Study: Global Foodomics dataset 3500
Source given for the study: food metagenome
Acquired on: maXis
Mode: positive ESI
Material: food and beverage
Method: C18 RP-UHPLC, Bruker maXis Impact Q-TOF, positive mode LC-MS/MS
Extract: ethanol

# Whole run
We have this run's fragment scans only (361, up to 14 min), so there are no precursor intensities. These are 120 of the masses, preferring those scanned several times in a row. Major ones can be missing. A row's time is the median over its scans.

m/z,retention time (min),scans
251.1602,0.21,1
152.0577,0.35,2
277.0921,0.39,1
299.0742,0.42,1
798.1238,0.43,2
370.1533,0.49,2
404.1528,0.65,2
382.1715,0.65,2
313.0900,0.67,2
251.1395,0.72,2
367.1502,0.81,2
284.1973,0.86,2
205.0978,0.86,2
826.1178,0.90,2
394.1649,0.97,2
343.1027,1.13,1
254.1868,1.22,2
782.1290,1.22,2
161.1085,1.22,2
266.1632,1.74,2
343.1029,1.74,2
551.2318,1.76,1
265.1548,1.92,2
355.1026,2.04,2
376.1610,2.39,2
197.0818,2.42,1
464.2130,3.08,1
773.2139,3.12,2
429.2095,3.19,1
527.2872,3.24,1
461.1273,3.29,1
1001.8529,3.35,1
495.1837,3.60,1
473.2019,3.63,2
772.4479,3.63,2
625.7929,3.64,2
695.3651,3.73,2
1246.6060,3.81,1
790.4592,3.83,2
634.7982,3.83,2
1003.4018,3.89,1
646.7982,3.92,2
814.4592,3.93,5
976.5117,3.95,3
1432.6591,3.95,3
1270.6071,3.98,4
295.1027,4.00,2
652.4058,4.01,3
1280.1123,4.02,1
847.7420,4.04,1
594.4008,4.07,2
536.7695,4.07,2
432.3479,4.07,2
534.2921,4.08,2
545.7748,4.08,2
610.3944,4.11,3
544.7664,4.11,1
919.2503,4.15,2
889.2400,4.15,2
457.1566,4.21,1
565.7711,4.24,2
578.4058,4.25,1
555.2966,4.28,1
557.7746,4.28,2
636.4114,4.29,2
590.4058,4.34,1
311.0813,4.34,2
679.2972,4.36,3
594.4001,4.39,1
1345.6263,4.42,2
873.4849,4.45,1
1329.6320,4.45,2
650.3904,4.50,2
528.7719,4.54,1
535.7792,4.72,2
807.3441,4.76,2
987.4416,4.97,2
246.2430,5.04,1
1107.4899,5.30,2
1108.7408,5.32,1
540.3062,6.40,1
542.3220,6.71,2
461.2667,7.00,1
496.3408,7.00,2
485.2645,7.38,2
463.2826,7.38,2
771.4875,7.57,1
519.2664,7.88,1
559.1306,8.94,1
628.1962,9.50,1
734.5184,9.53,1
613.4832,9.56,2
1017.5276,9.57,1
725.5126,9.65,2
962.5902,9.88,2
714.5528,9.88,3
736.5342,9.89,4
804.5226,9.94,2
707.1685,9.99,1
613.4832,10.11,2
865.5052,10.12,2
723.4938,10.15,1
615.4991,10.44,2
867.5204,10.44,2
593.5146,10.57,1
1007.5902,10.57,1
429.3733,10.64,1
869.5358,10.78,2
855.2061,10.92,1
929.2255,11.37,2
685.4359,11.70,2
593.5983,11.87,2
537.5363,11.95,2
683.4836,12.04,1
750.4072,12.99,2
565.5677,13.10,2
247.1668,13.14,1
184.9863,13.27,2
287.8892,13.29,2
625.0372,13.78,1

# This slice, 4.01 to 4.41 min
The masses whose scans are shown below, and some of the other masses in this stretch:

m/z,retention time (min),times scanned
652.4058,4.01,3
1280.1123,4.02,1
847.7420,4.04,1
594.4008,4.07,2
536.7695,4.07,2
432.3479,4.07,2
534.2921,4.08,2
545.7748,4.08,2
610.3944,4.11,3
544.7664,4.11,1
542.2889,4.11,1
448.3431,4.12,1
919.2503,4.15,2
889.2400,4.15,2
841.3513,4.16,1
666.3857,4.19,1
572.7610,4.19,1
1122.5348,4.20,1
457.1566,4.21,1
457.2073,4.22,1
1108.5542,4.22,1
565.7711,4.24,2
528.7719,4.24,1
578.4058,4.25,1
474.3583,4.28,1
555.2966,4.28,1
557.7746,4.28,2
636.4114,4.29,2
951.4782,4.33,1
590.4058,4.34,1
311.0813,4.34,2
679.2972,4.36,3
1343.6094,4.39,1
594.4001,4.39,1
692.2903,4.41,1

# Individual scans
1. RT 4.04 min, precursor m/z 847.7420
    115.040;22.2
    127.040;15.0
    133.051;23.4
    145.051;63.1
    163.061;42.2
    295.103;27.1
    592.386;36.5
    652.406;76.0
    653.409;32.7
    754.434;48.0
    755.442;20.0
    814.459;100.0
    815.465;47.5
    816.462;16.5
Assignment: Small ions: 115.040 C5H7O3+. No confident formula. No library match.

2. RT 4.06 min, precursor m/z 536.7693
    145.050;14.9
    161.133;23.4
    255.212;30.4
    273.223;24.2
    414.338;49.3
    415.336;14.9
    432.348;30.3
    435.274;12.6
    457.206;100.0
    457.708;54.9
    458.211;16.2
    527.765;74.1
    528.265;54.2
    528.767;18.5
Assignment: Small ions: 161.133 C12H17+. No confident formula. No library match.

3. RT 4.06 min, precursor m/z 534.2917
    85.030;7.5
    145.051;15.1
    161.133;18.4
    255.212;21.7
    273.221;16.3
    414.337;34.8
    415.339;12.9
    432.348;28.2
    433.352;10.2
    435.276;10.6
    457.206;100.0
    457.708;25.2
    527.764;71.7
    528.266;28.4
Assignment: Small ions: 85.030 C4H5O2+. No confident formula. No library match.

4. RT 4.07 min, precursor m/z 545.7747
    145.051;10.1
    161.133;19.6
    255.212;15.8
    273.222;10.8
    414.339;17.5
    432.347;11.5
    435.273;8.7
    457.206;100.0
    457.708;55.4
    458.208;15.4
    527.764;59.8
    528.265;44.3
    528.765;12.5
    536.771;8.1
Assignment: Neutral losses: H2O to 527.764. Small ions: 161.133 C12H17+. No confident formula. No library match.

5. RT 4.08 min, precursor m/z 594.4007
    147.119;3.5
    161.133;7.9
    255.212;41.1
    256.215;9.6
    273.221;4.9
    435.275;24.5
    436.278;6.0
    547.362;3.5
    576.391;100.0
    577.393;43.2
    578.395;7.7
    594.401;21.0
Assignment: Ion C33H56NO8+, likely [M+H]+ of C33H55NO8; structure open. Confidence 0.94.
Candidates for C33H55NO8 [M+H]+, with the chance of each:
CC1CNC2(OC3CC4C5CCC6CC(OC7OC(CO)C(O)C(O)C7O)CCC6(C)C5CCC4(C)C3C2C)C(O)C1 (in silico) 18%
other 82%
Annotated peaks:
161.133 C12H17+
255.212 C19H27+
273.221 C19H29O+
435.275 C25H39O6+
576.391 C33H54NO7+
594.401 precursor

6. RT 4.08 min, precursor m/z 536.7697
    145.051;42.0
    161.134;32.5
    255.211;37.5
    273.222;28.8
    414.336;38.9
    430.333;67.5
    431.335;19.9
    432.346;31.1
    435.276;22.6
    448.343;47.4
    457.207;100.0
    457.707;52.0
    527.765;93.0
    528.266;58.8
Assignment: Small ions: 161.134 C12H17+. No confident formula. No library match.

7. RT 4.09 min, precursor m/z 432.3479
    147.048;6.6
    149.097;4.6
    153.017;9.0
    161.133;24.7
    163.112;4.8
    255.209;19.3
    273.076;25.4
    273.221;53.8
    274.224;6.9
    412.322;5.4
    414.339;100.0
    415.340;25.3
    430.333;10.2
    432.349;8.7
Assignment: Ion C27H46NO3+, likely [M+H]+ of C27H45NO3; structure open. Confidence 0.98.
Candidates for C27H45NO3 [M+H]+, with the chance of each:
CC1CNC2(OC3CC4C5CCC6CC(O)CCC6(C)C5CCC4(C)C3C2C)C(O)C1 8%
CC1CNC2C(C)C3C(CC4C5CCC6CC(O)CCC6(C)C5CCC43C)OC2(O)C1 8%
CC1CNC2(CC1O)OC1CC3C4CCC5CC(O)CCC5(C)C4CCC3(C)C1C2C 3%
other 81%
Annotated peaks:
149.097 C10H13O+
161.133 C12H17+
163.112 C11H15O+
273.221 C19H29O+
414.339 C27H44NO2+
432.349 precursor

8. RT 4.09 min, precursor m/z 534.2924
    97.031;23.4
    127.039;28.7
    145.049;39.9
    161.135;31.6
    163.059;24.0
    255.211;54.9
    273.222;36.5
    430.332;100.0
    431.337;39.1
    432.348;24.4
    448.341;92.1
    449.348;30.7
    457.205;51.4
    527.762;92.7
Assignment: Small ions: 161.135 C12H17+. No confident formula. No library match.

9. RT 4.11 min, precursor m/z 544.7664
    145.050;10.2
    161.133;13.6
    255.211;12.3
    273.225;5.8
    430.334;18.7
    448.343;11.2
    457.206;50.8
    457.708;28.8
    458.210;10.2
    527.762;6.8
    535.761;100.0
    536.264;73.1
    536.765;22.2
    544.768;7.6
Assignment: Small ions: 161.133 C12H17+. No confident formula. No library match.

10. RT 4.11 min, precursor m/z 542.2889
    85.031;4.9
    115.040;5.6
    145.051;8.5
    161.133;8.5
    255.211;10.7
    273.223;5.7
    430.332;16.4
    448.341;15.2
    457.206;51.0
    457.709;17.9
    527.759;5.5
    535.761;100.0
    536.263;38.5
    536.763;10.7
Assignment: Small ions: 161.133 C12H17+, 115.040 C5H7O3+. No confident formula. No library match.

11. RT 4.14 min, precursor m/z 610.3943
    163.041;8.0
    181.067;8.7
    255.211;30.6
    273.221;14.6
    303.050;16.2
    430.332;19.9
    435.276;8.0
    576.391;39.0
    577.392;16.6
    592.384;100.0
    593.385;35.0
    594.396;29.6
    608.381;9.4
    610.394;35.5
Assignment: Ion C33H56NO9+, likely [M+H]+ of C33H55NO9; structure open. Confidence 0.88.
Candidates for C33H55NO9 [M+H]+, with the chance of each:
CC1C2C(CC3C4CCC5CC(OC6OC(CO)C(O)C(O)C6O)CCC5(C)C4CCC32C)OC12NCC(CO)CC2O (in silico) 18%
other 82%
Annotated peaks:
163.041 C9H7O3+
181.067 C13H9O+
255.211 C19H27+
273.221 C19H29O+
303.050 C15H11O7+
430.332 C27H44NO3+
435.276 C25H39O6+
592.384 C33H54NO8+
610.394 precursor

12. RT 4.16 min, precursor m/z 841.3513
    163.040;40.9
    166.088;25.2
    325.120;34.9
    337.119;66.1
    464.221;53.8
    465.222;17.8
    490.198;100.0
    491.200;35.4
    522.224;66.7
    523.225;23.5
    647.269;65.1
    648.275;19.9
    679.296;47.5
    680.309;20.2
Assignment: Ion C41H53N4O15+, likely [M+H]+ of C41H52N4O15; structure open. Confidence 0.71.
Candidates for C41H52N4O15 [M+H]+, with the chance of each:
COC(=O)C1C(=O)c2c([nH]c(Cc3[nH]c(C=O)c(C)c3CCOC3OC(CO)C(O)C(O)C3O)c2C)C1c1[nH]c(CC2NC(=O)C(C(O)CO)=C2C)c(C)c1CCC(=O)O 28%
other 72%
Annotated peaks:
163.040 C9H7O3+
166.088 C9H12NO2+
325.120 C18H17N2O4+

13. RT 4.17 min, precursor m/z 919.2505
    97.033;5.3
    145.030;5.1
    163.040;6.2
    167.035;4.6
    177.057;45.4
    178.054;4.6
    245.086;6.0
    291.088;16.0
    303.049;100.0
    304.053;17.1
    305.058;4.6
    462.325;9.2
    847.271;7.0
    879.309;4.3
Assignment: Ion formula C42H47O23+; adduct and structure open.

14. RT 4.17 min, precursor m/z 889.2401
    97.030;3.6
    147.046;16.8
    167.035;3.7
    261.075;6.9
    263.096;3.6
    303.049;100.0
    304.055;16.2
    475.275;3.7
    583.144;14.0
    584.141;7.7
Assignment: Ion formula C41H45O22+; adduct and structure open. Confidence 0.99.
Annotated peaks:
147.046 C9H7O2+
261.075 C14H13O5+
303.049 C15H11O7+
583.144 C29H27O13+

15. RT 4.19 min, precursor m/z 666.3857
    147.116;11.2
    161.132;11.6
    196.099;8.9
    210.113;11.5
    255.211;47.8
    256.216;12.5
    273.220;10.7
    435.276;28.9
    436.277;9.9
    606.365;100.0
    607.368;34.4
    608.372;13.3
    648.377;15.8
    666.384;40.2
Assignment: Tentative composition C35H56NO11+. Confidence 0.59.
Candidates for C35H55NO11 [M+H]+, with the chance of each:
CC(=O)OC1CC(C(=O)O)CNC12OC1CC3C4CCC5CC(OC6OC(CO)C(O)C(O)C6O)CCC5(C)C4CCC3(C)C1C2C (in silico) 11%
other 89%
Annotated peaks:
147.116 C11H15+
196.099 C10H14NO3+
210.113 C11H16NO3+
255.211 C19H27+
435.276 C25H39O6+
606.365 C33H52NO9+
648.377 C35H54NO10+
666.384 precursor

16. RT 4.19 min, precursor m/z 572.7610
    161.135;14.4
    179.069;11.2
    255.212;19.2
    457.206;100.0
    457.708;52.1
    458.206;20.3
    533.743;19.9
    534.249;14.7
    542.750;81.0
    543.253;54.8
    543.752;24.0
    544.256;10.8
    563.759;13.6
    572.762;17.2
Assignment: Neutral losses: CH2O to 542.750. No confident formula. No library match.

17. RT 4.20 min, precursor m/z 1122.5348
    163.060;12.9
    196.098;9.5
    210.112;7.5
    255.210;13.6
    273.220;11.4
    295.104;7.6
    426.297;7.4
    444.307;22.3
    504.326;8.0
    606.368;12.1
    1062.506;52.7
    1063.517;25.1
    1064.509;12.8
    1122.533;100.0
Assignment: Tentative composition C52H84NO25+. Confidence 0.52.
Annotated peaks:
163.060 C6H11O5+
196.098 C10H14NO3+
210.112 C11H16NO3+
295.104 C11H19O9+
1122.533 precursor

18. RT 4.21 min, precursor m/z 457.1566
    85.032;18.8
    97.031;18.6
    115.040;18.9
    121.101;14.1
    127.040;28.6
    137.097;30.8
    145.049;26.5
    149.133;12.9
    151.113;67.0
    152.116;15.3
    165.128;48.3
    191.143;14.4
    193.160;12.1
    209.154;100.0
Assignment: Tentative composition C17H29O14+. This scan alone may not settle the call. Confidence 0.88.
Annotated peaks:
115.040 C5H7O3+
121.101 C9H13+
127.040 C6H7O3+
137.097 C9H13O+
145.049 C6H9O4+
149.133 C11H17+
151.113 C10H15O+
165.128 C11H17O+
191.143 C13H19O+
193.160 C13H21O+
209.154 C13H21O2+

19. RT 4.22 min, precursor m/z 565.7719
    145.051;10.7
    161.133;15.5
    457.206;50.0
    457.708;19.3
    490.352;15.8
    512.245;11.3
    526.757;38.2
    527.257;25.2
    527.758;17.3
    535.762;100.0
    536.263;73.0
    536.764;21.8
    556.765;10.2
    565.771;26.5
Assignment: Neutral losses: CH2O to 535.762. Small ions: 161.133 C12H17+. No confident formula. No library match.

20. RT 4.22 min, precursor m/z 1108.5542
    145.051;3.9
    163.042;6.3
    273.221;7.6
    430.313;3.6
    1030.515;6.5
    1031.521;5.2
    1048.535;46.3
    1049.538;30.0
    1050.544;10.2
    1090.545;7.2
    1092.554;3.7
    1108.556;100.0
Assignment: [M+H]+ of C52H85NO24; a weak lead is CC(=O)OC1C(C)CNC2C(C)C3C(CC4C5CCC6CC(OC7OC(CO)C(OC8OC(CO)C(O)C(OC9OCC(O)C(O)C9O)C8OC8OC(CO)C(O)C(O)C8O)C(O)C7O)CCC6(C)C5CCC43C)OC21O or something close to it. Confidence 0.66. Class: Steroids and steroid derivatives. This scan alone may not settle the call.
Candidates for C52H85NO24 [M+H]+, with the chance of each:
CC(=O)OC1C(C)CNC2C(C)C3C(CC4C5CCC6CC(OC7OC(CO)C(OC8OC(CO)C(O)C(OC9OCC(O)C(O)C9O)C8OC8OC(CO)C(O)C(O)C8O)C(O)C7O)CCC6(C)C5CCC43C)OC21O 14%
CC(=O)OC1CC(CO)CNC12OC1CC3C4CCC5CC(OC6OC(CO)C(OC7OC(CO)C(O)C(OC8OCC(O)C(O)C8O)C7OC7OC(CO)C(O)C(O)C7O)C(O)C6O)CCC5(C)C4CCC3(C)C1C2C (in silico) 4%
other 82%
Annotated peaks:
145.051 C6H9O4+
273.221 C19H29O+
430.313 C30H40NO+
1030.515 C46H80NO24+
1048.535 C50H82NO22+
1090.545 C52H84NO23+
1108.556 precursor

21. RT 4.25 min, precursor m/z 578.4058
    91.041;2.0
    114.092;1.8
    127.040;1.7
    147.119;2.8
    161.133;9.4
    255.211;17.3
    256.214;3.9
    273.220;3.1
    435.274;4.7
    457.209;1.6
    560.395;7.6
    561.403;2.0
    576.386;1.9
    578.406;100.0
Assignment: [M+H]+ of C33H55NO7; probably CC1CCC2(NC1)OC1CC3C4CCC5CC(OC6OC(CO)C(O)C(O)C6O)CCC5(C)C4CCC3(C)C1C2C or a near isomer. Confidence 0.70.
Annotated peaks:
114.092 C6H12NO+
127.040 C6H7O3+
147.119 C11H15+
161.133 C12H17+
255.211 C19H27+
435.274 C25H39O6+
560.395 C33H54NO6+
578.406 precursor

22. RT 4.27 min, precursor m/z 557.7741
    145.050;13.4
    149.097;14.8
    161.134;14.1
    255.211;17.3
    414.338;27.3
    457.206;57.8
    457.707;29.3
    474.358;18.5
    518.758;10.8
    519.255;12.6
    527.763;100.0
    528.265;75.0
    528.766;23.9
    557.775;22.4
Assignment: Neutral losses: CH2O to 527.763. Small ions: 161.134 C12H17+. No confident formula. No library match.

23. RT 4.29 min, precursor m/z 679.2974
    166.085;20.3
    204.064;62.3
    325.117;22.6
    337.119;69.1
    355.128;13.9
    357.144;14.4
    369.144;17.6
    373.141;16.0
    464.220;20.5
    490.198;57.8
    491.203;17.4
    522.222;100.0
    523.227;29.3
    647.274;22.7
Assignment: Tentatively Hv-NCC-1, COC(=O)C1C(=O)c2c([nH]c(Cc3[nH]c(C=O)c(C)c3CCO)c2C)C1c1[nH]c(CC2NC(=O)C(C(O)CO)=C2C)c(C)c1CCC(=O)O (C35H42N4O10, [M+H]+). Confidence 0.66.
Candidates for C35H42N4O10 [M+H]+, with the chance of each:
Hv-NCC-1, COC(=O)C1C(=O)c2c([nH]c(Cc3[nH]c(C=O)c(C)c3CCO)c2C)C1c1[nH]c(CC2NC(=O)C(C(O)CO)=C2C)c(C)c1CCC(=O)O 66%
other 34%
Annotated peaks:
373.141 C19H21N2O6+
464.220 C26H30N3O5+
490.198 C27H28N3O6+
647.274 C34H39N4O9+

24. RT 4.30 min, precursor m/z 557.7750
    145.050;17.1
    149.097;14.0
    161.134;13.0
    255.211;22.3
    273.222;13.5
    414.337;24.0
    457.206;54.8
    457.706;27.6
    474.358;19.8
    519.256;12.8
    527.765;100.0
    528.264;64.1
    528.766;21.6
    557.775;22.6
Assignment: Neutral losses: CH2O to 527.765. Small ions: 161.134 C12H17+. No confident formula. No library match.

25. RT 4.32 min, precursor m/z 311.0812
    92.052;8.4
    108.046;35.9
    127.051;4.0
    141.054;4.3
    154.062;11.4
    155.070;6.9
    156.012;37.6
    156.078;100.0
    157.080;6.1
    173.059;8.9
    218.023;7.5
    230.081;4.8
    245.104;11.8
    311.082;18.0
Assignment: [M+H]+ of C12H14N4O4S, probably Sulfadimethoxine, COc1cc(NS(=O)(=O)c2ccc(N)cc2)nc(OC)n1. Confidence 0.79.
Candidates for C12H14N4O4S [M+H]+, with the chance of each:
Sulfadimethoxine, COc1cc(NS(=O)(=O)c2ccc(N)cc2)nc(OC)n1 79%
sulphamoprine, COc1cc(OC)nc(NS(=O)(=O)c2ccc(N)cc2)n1 9%
Sulfadoxine, COc1ncnc(NS(=O)(=O)c2ccc(N)cc2)c1OC 5%
other 7%
Annotated peaks:
108.046 C6H6NO+
127.051 C5H7N2O2+
154.062 C6H8N3O2+ (piece *Nc1cc(OC)nc(OC)n1)
156.012 C6H6NO2S+ (piece *S(=O)(=O)c1ccc(N)cc1)
156.078 C6H10N3O2+ (piece *Nc1cc(OC)nc(OC)n1)
218.023 C6H8N3O4S+ (piece *S(=O)(=O)Nc1cc(OC)nc(OC)n1)
245.104 C12H13N4O2+
311.082 precursor

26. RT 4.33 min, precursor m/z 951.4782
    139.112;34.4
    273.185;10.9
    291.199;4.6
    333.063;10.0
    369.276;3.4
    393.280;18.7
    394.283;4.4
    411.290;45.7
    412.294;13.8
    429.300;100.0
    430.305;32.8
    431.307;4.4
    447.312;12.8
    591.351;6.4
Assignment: Ion C45H75O21+, likely [M+H]+ of C45H74O21; structure open. Confidence 0.80.
Annotated peaks:
139.112 C9H15O+
273.185 C18H25O2+
291.199 C18H27O3+
333.063 C16H13O8+
393.280 C27H37O2+
411.290 C27H39O3+
429.300 C27H41O4+
447.312 C27H43O5+

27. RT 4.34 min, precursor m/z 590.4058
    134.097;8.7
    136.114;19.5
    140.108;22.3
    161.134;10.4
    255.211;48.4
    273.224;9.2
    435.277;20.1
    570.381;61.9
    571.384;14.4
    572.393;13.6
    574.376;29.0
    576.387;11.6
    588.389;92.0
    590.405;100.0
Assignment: Ion C34H56NO7+, likely [M+H]+ of C34H55NO7; structure open.

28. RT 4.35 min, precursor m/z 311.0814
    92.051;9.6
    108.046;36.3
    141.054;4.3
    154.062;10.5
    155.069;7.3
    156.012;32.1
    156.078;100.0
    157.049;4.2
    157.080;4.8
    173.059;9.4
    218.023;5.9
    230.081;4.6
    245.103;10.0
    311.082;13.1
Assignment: [M+H]+ of C12H14N4O4S, probably Sulfadimethoxine, COc1cc(NS(=O)(=O)c2ccc(N)cc2)nc(OC)n1. Confidence 0.79. Class: Benzene and substituted derivatives.
Candidates for C12H14N4O4S [M+H]+, with the chance of each:
Sulfadimethoxine, COc1cc(NS(=O)(=O)c2ccc(N)cc2)nc(OC)n1 79%
sulphamoprine, COc1cc(OC)nc(NS(=O)(=O)c2ccc(N)cc2)n1 9%
Sulfadoxine, COc1ncnc(NS(=O)(=O)c2ccc(N)cc2)c1OC 5%
other 7%
Annotated peaks:
92.051 C6H6N+ (piece *c1ccc(N)cc1)
108.046 C6H6NO+
154.062 C6H8N3O2+ (piece *Nc1cc(OC)nc(OC)n1)
156.012 C6H6NO2S+ (piece *S(=O)(=O)c1ccc(N)cc1)
156.078 C6H10N3O2+ (piece *Nc1cc(OC)nc(OC)n1)
218.023 C6H8N3O4S+ (piece *S(=O)(=O)Nc1cc(OC)nc(OC)n1)
245.103 C12H13N4O2+
311.082 precursor

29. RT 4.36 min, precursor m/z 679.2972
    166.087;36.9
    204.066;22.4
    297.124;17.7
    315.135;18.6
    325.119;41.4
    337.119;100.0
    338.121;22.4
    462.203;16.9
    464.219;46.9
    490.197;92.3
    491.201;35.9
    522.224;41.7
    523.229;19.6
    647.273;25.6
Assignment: Tentatively Hv-NCC-1, COC(=O)C1C(=O)c2c([nH]c(Cc3[nH]c(C=O)c(C)c3CCO)c2C)C1c1[nH]c(CC2NC(=O)C(C(O)CO)=C2C)c(C)c1CCC(=O)O (C35H42N4O10, [M+H]+). Confidence 0.69. Class: Tetrapyrroles and derivatives.
Candidates for C35H42N4O10 [M+H]+, with the chance of each:
Hv-NCC-1, COC(=O)C1C(=O)c2c([nH]c(Cc3[nH]c(C=O)c(C)c3CCO)c2C)C1c1[nH]c(CC2NC(=O)C(C(O)CO)=C2C)c(C)c1CCC(=O)O 69%
other 31%
Annotated peaks:
166.087 C9H12NO2+
204.066 C11H10NO3+
297.124 C17H17N2O3+
315.135 C17H19N2O4+
325.119 C18H17N2O4+
337.119 C19H17N2O4+
462.203 C26H28N3O5+
464.219 C26H30N3O5+
522.224 C28H32N3O7+
647.273 C34H39N4O9+

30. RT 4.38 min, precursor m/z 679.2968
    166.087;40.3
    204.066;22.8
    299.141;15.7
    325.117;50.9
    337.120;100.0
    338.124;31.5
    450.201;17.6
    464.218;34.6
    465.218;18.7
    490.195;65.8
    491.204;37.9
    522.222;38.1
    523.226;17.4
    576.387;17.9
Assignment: Tentatively Hv-NCC-1, COC(=O)C1C(=O)c2c([nH]c(Cc3[nH]c(C=O)c(C)c3CCO)c2C)C1c1[nH]c(CC2NC(=O)C(C(O)CO)=C2C)c(C)c1CCC(=O)O (C35H42N4O10, [M+H]+). Confidence 0.66. Class: Tetrapyrroles and derivatives.
Candidates for C35H42N4O10 [M+H]+, with the chance of each:
Hv-NCC-1, COC(=O)C1C(=O)c2c([nH]c(Cc3[nH]c(C=O)c(C)c3CCO)c2C)C1c1[nH]c(CC2NC(=O)C(C(O)CO)=C2C)c(C)c1CCC(=O)O 66%
other 34%
Annotated peaks:
166.087 C9H12NO2+
204.066 C11H10NO3+
299.141 C17H19N2O3+
337.120 C19H17N2O4+
491.204 C24H31N2O9+

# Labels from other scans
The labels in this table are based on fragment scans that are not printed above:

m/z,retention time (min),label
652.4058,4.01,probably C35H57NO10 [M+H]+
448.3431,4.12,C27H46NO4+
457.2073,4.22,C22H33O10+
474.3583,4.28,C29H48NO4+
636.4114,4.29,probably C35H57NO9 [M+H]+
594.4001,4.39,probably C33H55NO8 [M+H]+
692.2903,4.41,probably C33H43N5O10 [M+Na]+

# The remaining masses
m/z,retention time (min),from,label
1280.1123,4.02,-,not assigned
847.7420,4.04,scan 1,not assigned
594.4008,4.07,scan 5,probably C33H55NO8 [M+H]+
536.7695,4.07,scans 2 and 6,not assigned
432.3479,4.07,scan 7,probably C27H45NO3 [M+H]+
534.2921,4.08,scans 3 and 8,not assigned
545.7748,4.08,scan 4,not assigned
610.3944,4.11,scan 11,probably C33H55NO9 [M+H]+
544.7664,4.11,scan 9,not assigned
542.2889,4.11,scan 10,not assigned
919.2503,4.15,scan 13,probably C42H47O23+
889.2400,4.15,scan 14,C41H45O22+
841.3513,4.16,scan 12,probably C41H52N4O15 [M+H]+
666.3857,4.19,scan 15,tentatively C35H56NO11+
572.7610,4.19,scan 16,not assigned
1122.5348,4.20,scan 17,tentatively C52H84NO25+
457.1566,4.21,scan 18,tentatively C17H29O14+
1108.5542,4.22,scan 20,"tentatively CC(=O)OC1C(C)CNC2C(C)C3C(CC4C5CCC6CC(OC7OC(CO)C(OC8OC(CO)C(O)C(OC9OCC(O)C(O)C9O)C8OC8OC(CO)C(O)C(O)C8O)C(O)C7O)CCC6(C)C5CCC43C)OC21O or an isomer, C52H85NO24 [M+H]+"
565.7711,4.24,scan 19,not assigned
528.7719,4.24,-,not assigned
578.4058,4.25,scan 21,"likely CC1CCC2(NC1)OC1CC3C4CCC5CC(OC6OC(CO)C(O)C(O)C6O)CCC5(C)C4CCC3(C)C1C2C or an isomer, C33H55NO7 [M+H]+"
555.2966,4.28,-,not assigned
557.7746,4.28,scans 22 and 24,not assigned
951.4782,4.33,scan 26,probably C45H74O21 [M+H]+
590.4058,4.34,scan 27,probably C34H55NO7 [M+H]+
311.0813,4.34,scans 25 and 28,"likely Sulfadimethoxine, C12H14N4O4S [M+H]+, often an added standard"
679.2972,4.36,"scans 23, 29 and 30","tentatively Hv-NCC-1, C35H42N4O10 [M+H]+"
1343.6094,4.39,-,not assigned